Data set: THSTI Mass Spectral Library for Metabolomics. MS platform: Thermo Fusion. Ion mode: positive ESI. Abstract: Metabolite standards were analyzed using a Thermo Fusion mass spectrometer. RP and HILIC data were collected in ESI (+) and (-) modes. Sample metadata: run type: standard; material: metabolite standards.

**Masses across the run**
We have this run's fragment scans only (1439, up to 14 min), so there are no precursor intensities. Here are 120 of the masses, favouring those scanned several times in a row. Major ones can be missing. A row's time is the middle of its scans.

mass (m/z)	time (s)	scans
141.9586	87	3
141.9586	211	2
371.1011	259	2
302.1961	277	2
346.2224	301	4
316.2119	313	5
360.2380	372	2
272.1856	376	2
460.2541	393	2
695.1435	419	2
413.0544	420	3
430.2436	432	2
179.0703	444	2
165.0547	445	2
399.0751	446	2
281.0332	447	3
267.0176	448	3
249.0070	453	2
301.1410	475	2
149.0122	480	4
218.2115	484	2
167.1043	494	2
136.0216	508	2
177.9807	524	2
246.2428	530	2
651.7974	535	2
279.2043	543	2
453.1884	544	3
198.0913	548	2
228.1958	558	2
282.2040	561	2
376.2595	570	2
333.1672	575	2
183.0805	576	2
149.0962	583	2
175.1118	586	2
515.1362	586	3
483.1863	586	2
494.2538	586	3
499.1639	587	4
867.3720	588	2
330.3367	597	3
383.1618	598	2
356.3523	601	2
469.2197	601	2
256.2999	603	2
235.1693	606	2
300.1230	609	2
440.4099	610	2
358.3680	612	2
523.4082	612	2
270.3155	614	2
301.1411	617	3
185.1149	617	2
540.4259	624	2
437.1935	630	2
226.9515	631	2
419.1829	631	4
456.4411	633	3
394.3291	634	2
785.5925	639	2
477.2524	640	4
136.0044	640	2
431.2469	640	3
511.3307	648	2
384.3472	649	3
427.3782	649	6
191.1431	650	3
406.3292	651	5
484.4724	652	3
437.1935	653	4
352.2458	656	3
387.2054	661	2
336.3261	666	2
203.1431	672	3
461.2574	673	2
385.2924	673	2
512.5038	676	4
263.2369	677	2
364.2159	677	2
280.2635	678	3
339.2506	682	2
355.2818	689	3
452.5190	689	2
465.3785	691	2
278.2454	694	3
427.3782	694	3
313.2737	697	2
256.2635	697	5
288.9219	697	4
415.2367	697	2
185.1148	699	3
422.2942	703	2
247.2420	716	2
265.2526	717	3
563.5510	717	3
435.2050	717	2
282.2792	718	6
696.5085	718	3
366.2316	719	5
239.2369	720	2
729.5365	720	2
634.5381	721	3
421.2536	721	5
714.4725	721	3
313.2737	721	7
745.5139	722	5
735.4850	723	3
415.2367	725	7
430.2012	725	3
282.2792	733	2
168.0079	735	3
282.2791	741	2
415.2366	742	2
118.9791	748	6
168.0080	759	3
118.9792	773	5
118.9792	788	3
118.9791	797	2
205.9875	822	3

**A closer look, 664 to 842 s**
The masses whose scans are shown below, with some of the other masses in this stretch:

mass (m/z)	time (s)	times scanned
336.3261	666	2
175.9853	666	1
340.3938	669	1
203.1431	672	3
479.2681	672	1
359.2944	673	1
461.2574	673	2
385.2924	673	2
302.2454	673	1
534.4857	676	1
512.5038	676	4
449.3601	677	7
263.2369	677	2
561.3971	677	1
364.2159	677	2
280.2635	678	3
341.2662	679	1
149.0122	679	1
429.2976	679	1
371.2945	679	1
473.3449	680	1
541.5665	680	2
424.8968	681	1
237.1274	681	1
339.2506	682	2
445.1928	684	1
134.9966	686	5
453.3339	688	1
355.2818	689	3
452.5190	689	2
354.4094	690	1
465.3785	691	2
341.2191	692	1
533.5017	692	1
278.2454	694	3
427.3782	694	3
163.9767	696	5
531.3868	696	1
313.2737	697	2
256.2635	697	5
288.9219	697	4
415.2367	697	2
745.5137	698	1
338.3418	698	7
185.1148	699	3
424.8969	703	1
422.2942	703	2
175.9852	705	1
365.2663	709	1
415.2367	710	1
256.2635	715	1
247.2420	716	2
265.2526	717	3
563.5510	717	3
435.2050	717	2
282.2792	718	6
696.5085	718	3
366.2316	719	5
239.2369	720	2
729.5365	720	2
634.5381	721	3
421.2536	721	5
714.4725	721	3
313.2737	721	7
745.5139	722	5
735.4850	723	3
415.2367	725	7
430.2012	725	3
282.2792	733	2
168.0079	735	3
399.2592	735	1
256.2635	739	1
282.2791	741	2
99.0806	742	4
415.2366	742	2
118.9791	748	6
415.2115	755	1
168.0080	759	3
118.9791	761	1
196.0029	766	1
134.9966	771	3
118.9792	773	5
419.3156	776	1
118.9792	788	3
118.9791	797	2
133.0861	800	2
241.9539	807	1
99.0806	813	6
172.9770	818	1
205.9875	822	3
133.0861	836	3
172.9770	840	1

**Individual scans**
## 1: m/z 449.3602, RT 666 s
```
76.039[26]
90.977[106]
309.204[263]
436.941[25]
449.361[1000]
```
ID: Likely formula C26H50O4 ([M+Na]+, ion C26H50NaO4+). A better scan would help confirm this.
Annotated peaks: 309.204: C16H30NaO4+ (C10H20 lost); 449.361: C26H50NaO4+ (precursor)
Ranked candidates for C26H50O4 [M+Na]+: bis(8-methylnonyl) hexanedioate, CC(C)CCCCCCCOC(=O)CCCCC(=O)OCCCCCCCC(C)C: 0.22; bis(2-propylheptyl) hexanedioate, CCCCCC(CCC)COC(=O)CCCCC(=O)OCC(CCC)CCCCC: 0.12; bis(2-ethyloctyl) hexanedioate, CCCCCCC(CC)COC(=O)CCCCC(=O)OCC(CC)CCCCCC: 0.04; bis(5-methyl-2-propan-2-ylhexyl) hexanedioate, CC(C)CCC(COC(=O)CCCCC(=O)OCC(CCC(C)C)C(C)C)C(C)C: 0.04; none of these: 0.58

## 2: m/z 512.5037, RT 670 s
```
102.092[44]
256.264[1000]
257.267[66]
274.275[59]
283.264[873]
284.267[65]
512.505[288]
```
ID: The ion is C32H66NO3+.
Annotated peaks: 102.092: C5H12NO+; 256.264: C16H34NO+; 274.275: C16H36NO2+; 283.264: C18H35O2+; 512.505: C32H66NO3+ (precursor)

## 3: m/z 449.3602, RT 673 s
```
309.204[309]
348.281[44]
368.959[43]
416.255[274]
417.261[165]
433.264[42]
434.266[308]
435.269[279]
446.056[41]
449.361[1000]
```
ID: The ion is C26H50NaO4+. A better scan would help confirm this.

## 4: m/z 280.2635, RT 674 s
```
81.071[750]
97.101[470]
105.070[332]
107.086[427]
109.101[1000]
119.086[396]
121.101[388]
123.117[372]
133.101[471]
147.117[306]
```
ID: Tentatively the lipid FA 18:2 amide (C18H33NO, [M+H]+).
Annotated peaks: 81.071: C6H9+ (C12H25NO lost); 97.101: C7H13+ (C11H21NO lost); 105.070: C8H9+; 107.086: C8H11+ (C10H23NO lost); 109.101: C8H13+ (C10H21NO lost); 119.086: C9H11+; 121.101: C9H13+ (C9H21NO lost); 123.117: C9H15+ (C9H19NO lost); 133.101: C10H13+; 147.117: C11H15+

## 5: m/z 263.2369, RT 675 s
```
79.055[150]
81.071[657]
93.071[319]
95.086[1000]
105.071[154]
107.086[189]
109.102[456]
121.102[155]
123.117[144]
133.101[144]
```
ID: Appears at about the same time as scan 4, and the two masses fit one molecule, C18H33NO, as [M+H]+ there and [M+H-NH3]+ here. So this ion is probably C18H31O+.
Annotated peaks: 79.055: C6H7+ (C12H24O lost); 81.071: C6H9+ (C12H22O lost); 93.071: C7H9+ (C11H22O lost); 95.086: C7H11+ (C11H20O lost); 105.071: C8H9+ (C10H22O lost); 107.086: C8H11+ (C10H20O lost); 109.102: C8H13+ (C10H18O lost); 121.102: C9H13+ (C9H18O lost); 123.117: C9H15+ (C9H16O lost); 133.101: C10H13+ (C8H18O lost)

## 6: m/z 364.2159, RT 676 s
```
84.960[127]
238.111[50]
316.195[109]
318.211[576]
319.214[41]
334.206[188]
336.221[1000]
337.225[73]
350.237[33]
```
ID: Mass differences fit CO to 336.221, CH2O to 334.206, CH2O2 to 318.211. Candidate ion formulas, none certain: C17H34NO5S+ 0.73. If right, neutral C17H33NO5S, [M+H]+. Under C17H34NO5S+: assigned product ions: 336.221 C16H34NO4S+, 334.206 C16H32NO4S+, 318.211 C16H32NO3S+, 316.195 C16H30NO3S+, 238.111 C9H20NO4S+.

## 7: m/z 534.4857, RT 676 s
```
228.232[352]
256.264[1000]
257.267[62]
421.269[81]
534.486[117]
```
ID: The ion is C32H65NNaO3+. This ion alone may not settle the call.
Annotated peaks: 228.232: C14H30NO+; 256.264: C16H34NO+; 534.486: C32H65NNaO3+ (precursor)

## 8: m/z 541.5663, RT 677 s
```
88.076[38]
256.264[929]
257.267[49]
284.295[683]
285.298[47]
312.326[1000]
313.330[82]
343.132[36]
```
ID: Candidate ion formulas, none certain: C34H73N2O2+ 0.75. If right, neutral C34H72N2O2, [M+H]+. Under C34H73N2O2+: fragment formulas: 312.326 C20H42NO+, 284.295 C18H38NO+, 256.264 C16H34NO+.

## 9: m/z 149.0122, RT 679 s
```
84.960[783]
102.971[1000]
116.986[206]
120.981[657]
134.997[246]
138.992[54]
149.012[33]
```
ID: Reads as inorganic or metal-containing ion.

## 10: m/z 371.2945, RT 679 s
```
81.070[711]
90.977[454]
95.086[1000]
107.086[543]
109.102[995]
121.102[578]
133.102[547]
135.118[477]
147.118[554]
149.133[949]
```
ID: The ion is C25H39O2+. Class: Steroids and steroid derivatives.
Annotated peaks: 81.070: C6H9+; 95.086: C7H11+; 107.086: C8H11+; 109.102: C8H13+; 121.102: C9H13+; 133.102: C10H13+; 135.118: C10H15+; 147.118: C11H15+; 149.133: C11H17+
Ranked candidates: COC(=O)CCC(C)C1CCC2C3CCC4CCCCC4(C)C3=CC(O)C12C as [M+H-H2O]+: 0.24; COC(=O)CCC(C)C1CCC2=C3CCC4CC(O)CCC4(C)C3CCC21C as [M+H-H2O]+: 0.18; Methyl Deoxycholate, COC(=O)CCC(C)C1CCC2C3CCC4CC(O)CCC4(C)C3CC(O)C12C as [M+H-2H2O]+: 0.04; none of these: 0.54

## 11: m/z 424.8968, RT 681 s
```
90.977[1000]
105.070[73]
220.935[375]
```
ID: Reads as inorganic or metal-containing ion.

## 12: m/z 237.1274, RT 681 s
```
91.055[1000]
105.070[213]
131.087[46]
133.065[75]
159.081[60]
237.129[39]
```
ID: The ion is C17H17O+.
Annotated peaks: 91.055: C7H7+ (C10H10O lost); 105.070: C8H9+ (C9H8O lost); 131.087: C10H11+ (C7H6O lost); 133.065: C9H9O+ (C8H8 lost); 159.081: C11H11O+ (C6H6 lost); 237.129: C17H17O+ (precursor)

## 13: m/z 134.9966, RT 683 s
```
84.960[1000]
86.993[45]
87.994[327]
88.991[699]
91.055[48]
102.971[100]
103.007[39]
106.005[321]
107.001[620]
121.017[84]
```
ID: Probably not a sample metabolite as such: calcium adduct ion, CaC2H7O4+.

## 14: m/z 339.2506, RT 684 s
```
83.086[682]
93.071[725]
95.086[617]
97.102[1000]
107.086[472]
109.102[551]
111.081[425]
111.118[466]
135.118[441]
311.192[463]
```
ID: Fragments with one fitting formula: 111.118 C8H15+, 111.081 C7H11O+, 97.102 C7H13+, 93.071 C7H9+.

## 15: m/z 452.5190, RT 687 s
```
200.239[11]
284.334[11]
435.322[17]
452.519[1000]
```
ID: Tentative composition C31H66N+.

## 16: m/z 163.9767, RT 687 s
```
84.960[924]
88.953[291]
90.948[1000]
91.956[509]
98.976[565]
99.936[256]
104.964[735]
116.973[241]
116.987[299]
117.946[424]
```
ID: Reads as inorganic or metal-containing ion.

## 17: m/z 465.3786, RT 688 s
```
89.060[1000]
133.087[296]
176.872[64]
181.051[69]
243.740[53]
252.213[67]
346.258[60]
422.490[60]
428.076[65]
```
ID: Tentative composition C25H53O7+.
Ranked candidates for C25H52O7 [M+H]+: CCCCCCCCCCCCCOCCOCCOCCOCCOCCOCCO: 0.19; none of these: 0.81

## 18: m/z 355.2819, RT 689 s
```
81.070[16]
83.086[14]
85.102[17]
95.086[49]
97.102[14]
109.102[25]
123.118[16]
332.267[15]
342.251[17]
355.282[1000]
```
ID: Fragments with one fitting formula: 123.118 C9H15+, 109.102 C8H13+, 97.102 C7H13+, 83.086 C6H11+, 81.070 C6H9+.

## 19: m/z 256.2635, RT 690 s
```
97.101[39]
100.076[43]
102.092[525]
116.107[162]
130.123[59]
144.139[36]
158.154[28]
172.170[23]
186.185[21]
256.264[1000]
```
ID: The ion is C16H34NO+. Class: Fatty Acyls.
Annotated peaks: 97.101: C7H13+ (C9H21NO lost); 100.076: C5H10NO+ (C11H24 lost); 102.092: C5H12NO+ (C11H22 lost); 116.107: C6H14NO+ (C10H20 lost); 130.123: C7H16NO+ (C9H18 lost); 144.139: C8H18NO+ (C8H16 lost); 158.154: C9H20NO+ (C7H14 lost); 172.170: C10H22NO+ (C6H12 lost); 256.264: C16H34NO+ (precursor)

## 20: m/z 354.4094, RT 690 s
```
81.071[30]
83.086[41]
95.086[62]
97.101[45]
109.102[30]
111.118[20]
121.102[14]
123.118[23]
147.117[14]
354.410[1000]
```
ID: Tentative composition C24H52N+.

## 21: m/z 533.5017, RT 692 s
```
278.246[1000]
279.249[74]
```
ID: Tentatively the lipid FA 15:0 amide of methylamine (C16H33NO, [2M+Na]+). This ion alone may not settle the call.
Annotated peaks: 278.246: C16H33NNaO+

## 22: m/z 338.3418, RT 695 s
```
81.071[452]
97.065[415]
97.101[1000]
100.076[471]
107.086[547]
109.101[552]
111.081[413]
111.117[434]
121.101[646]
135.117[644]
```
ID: Level 3: C22H43NO | [M+H]+ | FA 22:1 amide or isomer.
Annotated peaks: 97.101: C7H13+; 100.076: C5H10NO+; 107.086: C8H11+; 109.101: C8H13+; 111.081: C7H11O+; 121.101: C9H13+; 135.117: C10H15+

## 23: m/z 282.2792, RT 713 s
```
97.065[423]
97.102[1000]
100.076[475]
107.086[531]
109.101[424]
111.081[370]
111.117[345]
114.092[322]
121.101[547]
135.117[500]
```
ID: The ion is C18H36NO+. Class: Fatty Acyls.
Annotated peaks: 97.065: C6H9O+ (C12H27N lost); 97.102: C7H13+ (C11H23NO lost); 100.076: C5H10NO+ (C13H26 lost); 107.086: C8H11+; 109.101: C8H13+ (C10H23NO lost); 111.081: C7H11O+ (C11H25N lost); 111.117: C8H15+ (C10H21NO lost); 114.092: C6H12NO+ (C12H24 lost); 121.101: C9H13+; 135.117: C10H15+

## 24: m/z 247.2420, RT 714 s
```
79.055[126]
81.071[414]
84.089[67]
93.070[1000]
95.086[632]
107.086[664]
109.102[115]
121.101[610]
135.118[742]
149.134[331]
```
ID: The ion is C18H31+.
Annotated peaks: 79.055: C6H7+ (C12H24 lost); 81.071: C6H9+ (C12H22 lost); 93.070: C7H9+ (C11H22 lost); 95.086: C7H11+ (C11H20 lost); 107.086: C8H11+ (C10H20 lost); 109.102: C8H13+ (C10H18 lost); 121.101: C9H13+ (C9H18 lost); 135.118: C10H15+ (C8H16 lost); 149.134: C11H17+ (C7H14 lost)

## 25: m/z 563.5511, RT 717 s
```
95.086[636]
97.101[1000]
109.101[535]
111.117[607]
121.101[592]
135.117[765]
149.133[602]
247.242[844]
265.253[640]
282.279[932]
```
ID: The ion is C36H71N2O2+.
Annotated peaks: 95.086: C7H11+; 97.101: C7H13+; 109.101: C8H13+; 111.117: C8H15+; 121.101: C9H13+; 135.117: C10H15+; 149.133: C11H17+; 247.242: C18H31+; 265.253: C18H33O+; 282.279: C18H36NO+

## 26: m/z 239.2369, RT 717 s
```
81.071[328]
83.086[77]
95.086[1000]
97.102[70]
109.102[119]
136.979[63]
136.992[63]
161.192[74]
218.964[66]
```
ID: The ion is C16H31O+.
Annotated peaks: 81.071: C6H9+ (C10H22O lost); 83.086: C6H11+ (C10H20O lost); 95.086: C7H11+ (C9H20O lost); 97.102: C7H13+ (C9H18O lost); 109.102: C8H13+ (C8H18O lost)
Ranked candidates for C16H32O2 [M+H-H2O]+: Palmitic acid, CCCCCCCCCCCCCCCC(=O)O: 0.48; 2,3-dimethyltetradecanoic acid, CCCCCCCCCCCC(C)C(C)C(=O)O: 0.06; none of these: 0.46

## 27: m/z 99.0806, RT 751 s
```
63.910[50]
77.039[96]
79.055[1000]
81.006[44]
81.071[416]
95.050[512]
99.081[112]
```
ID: Likely formula C6H10O ([M+H]+, ion C6H11O+).

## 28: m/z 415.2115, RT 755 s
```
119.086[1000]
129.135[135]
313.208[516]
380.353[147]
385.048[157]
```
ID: Tentative composition C24H31O6+.
Annotated peaks: 119.086: C9H11+

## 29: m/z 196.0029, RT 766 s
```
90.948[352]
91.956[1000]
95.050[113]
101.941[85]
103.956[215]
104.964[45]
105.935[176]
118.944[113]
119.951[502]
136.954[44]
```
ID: Reads as inorganic or metal-containing ion.

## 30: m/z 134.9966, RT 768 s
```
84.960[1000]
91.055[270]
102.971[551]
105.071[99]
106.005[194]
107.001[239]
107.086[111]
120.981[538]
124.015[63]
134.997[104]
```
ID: Reads as inorganic or metal-containing ion.

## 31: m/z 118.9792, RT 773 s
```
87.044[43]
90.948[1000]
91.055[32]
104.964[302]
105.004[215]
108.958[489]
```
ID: Reads as inorganic or metal-containing ion.

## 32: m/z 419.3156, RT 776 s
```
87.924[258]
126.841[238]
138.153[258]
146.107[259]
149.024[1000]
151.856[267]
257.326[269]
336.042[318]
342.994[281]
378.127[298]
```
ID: Tentative composition C26H43O4+. Some main peaks are unassigned, so the spectrum may be mixed.

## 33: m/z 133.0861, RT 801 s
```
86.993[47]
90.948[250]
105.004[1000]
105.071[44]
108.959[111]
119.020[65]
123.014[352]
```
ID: Tentative composition C6H13O3+. Some main peaks are unassigned, so the spectrum may be mixed.

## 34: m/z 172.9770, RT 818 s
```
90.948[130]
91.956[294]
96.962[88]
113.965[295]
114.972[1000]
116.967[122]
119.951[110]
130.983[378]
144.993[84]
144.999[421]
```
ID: Reads as inorganic or metal-containing ion.

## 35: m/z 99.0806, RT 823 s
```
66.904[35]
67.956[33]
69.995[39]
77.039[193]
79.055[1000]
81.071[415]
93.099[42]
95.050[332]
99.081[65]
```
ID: Likely formula C6H10O ([M+H]+, ion C6H11O+).

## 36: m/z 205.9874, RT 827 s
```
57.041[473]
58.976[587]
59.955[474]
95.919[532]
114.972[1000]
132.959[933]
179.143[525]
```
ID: Reads as inorganic or metal-containing ion.

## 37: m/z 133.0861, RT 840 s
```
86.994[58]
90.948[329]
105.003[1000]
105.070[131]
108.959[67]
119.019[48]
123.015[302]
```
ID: Tentative composition C6H13O3+. Some main peaks are unassigned, so the spectrum may be mixed.

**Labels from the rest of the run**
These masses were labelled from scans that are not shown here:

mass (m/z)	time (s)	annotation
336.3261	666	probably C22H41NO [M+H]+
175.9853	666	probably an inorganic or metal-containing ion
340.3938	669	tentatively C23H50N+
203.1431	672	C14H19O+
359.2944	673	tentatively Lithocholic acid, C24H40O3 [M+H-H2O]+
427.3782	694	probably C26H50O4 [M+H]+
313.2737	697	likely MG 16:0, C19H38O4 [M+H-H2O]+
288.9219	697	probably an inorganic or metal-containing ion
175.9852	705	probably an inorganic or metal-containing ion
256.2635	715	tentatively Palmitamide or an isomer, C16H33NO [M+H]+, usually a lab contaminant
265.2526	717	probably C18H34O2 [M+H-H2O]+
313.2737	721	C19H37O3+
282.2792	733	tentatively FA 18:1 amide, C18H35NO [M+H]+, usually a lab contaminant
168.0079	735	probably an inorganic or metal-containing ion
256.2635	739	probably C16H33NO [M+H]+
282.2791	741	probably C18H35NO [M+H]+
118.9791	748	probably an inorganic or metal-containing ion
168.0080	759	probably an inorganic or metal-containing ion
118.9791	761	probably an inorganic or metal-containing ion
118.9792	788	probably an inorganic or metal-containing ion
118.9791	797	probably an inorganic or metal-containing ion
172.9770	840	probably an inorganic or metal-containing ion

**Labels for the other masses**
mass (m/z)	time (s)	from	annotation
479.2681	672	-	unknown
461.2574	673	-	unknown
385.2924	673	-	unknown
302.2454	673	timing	probably [M+Na]+ of the molecule that gives 280.2635 (tentatively FA 18:2 amide)
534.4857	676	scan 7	probably C32H65NNaO3+
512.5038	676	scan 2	C32H66NO3+
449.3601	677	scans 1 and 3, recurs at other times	probably C26H50O4 [M+Na]+ (perhaps background, or a peak's tail)
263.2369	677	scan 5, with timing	probably [M+H-NH3]+ of the molecule that gives 280.2635 (tentatively FA 18:2 amide)
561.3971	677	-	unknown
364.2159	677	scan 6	unknown
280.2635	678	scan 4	tentatively FA 18:2 amide, C18H33NO [M+H]+
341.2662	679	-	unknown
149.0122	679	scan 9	probably an inorganic or metal-containing ion
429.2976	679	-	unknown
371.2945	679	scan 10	C25H39O2+
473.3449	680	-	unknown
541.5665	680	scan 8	unknown
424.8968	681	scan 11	probably an inorganic or metal-containing ion
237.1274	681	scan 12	C17H17O+
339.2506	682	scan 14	unknown
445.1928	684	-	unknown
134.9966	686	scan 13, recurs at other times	probably a calcium adduct ion (perhaps background, or a peak's tail)
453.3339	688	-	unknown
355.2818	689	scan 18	unknown
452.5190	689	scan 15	tentatively C31H66N+
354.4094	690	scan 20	tentatively C24H52N+
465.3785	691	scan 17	tentatively C25H53O7+
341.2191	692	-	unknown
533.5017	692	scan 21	tentatively FA 15:0 amide of methylamine, C16H33NO [2M+Na]+
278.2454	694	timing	probably [M+Na]+ of the molecule that gives 533.5017 (tentatively FA 15:0 amide of methylamine)
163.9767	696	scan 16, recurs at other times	probably an inorganic or metal-containing ion (perhaps background, or a peak's tail)
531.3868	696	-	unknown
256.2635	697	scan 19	C16H34NO+
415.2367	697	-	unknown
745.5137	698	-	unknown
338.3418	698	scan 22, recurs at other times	tentatively FA 22:1 amide or an isomer, C22H43NO [M+H]+, usually a lab contaminant (perhaps background, or a peak's tail)
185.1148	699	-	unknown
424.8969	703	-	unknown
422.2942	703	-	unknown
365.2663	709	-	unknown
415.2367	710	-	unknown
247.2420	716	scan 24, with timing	probably [M+H-2H2O]+ of the molecule that gives 265.2526 (C18H34O2)
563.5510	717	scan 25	C36H71N2O2+
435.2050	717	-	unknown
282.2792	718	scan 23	C18H36NO+
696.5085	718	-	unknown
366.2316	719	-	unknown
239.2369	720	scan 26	C16H31O+
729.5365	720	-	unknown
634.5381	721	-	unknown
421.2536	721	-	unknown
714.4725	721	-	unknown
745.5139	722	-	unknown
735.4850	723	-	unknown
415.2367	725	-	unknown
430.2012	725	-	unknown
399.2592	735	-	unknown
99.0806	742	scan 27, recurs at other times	probably C6H10O [M+H]+ (perhaps background, or a peak's tail)
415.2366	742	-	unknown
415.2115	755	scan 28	tentatively C24H31O6+
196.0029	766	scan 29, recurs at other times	probably an inorganic or metal-containing ion (perhaps background, or a peak's tail)
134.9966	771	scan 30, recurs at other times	probably an inorganic or metal-containing ion (perhaps background, or a peak's tail)
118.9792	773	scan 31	probably an inorganic or metal-containing ion
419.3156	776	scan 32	tentatively C26H43O4+ (the spectrum may be mixed)
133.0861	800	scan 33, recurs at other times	tentatively C6H13O3+ (the spectrum may be mixed) (perhaps background, or a peak's tail)
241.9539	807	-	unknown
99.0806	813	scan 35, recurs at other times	probably C6H10O [M+H]+ (perhaps background, or a peak's tail)
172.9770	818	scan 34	probably an inorganic or metal-containing ion
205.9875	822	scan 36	probably an inorganic or metal-containing ion
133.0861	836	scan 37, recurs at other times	tentatively C6H13O3+ (the spectrum may be mixed) (perhaps background, or a peak's tail)

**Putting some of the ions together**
- At 678 s, 3 masses probably come from one molecule, tentatively FA 18:2 amide (C18H33NO): 280.2635 [M+H]+, 302.2454 [M+Na]+ and 263.2369 [M+H-NH3]+.
- At 692 s, 2 masses probably come from one molecule, tentatively FA 15:0 amide of methylamine (C16H33NO): 533.5017 [2M+Na]+ and 278.2454 [M+Na]+.
- At 717 s, 2 masses probably come from one molecule, C18H34O2: 265.2526 [M+H-H2O]+ and 247.2420 [M+H-2H2O]+.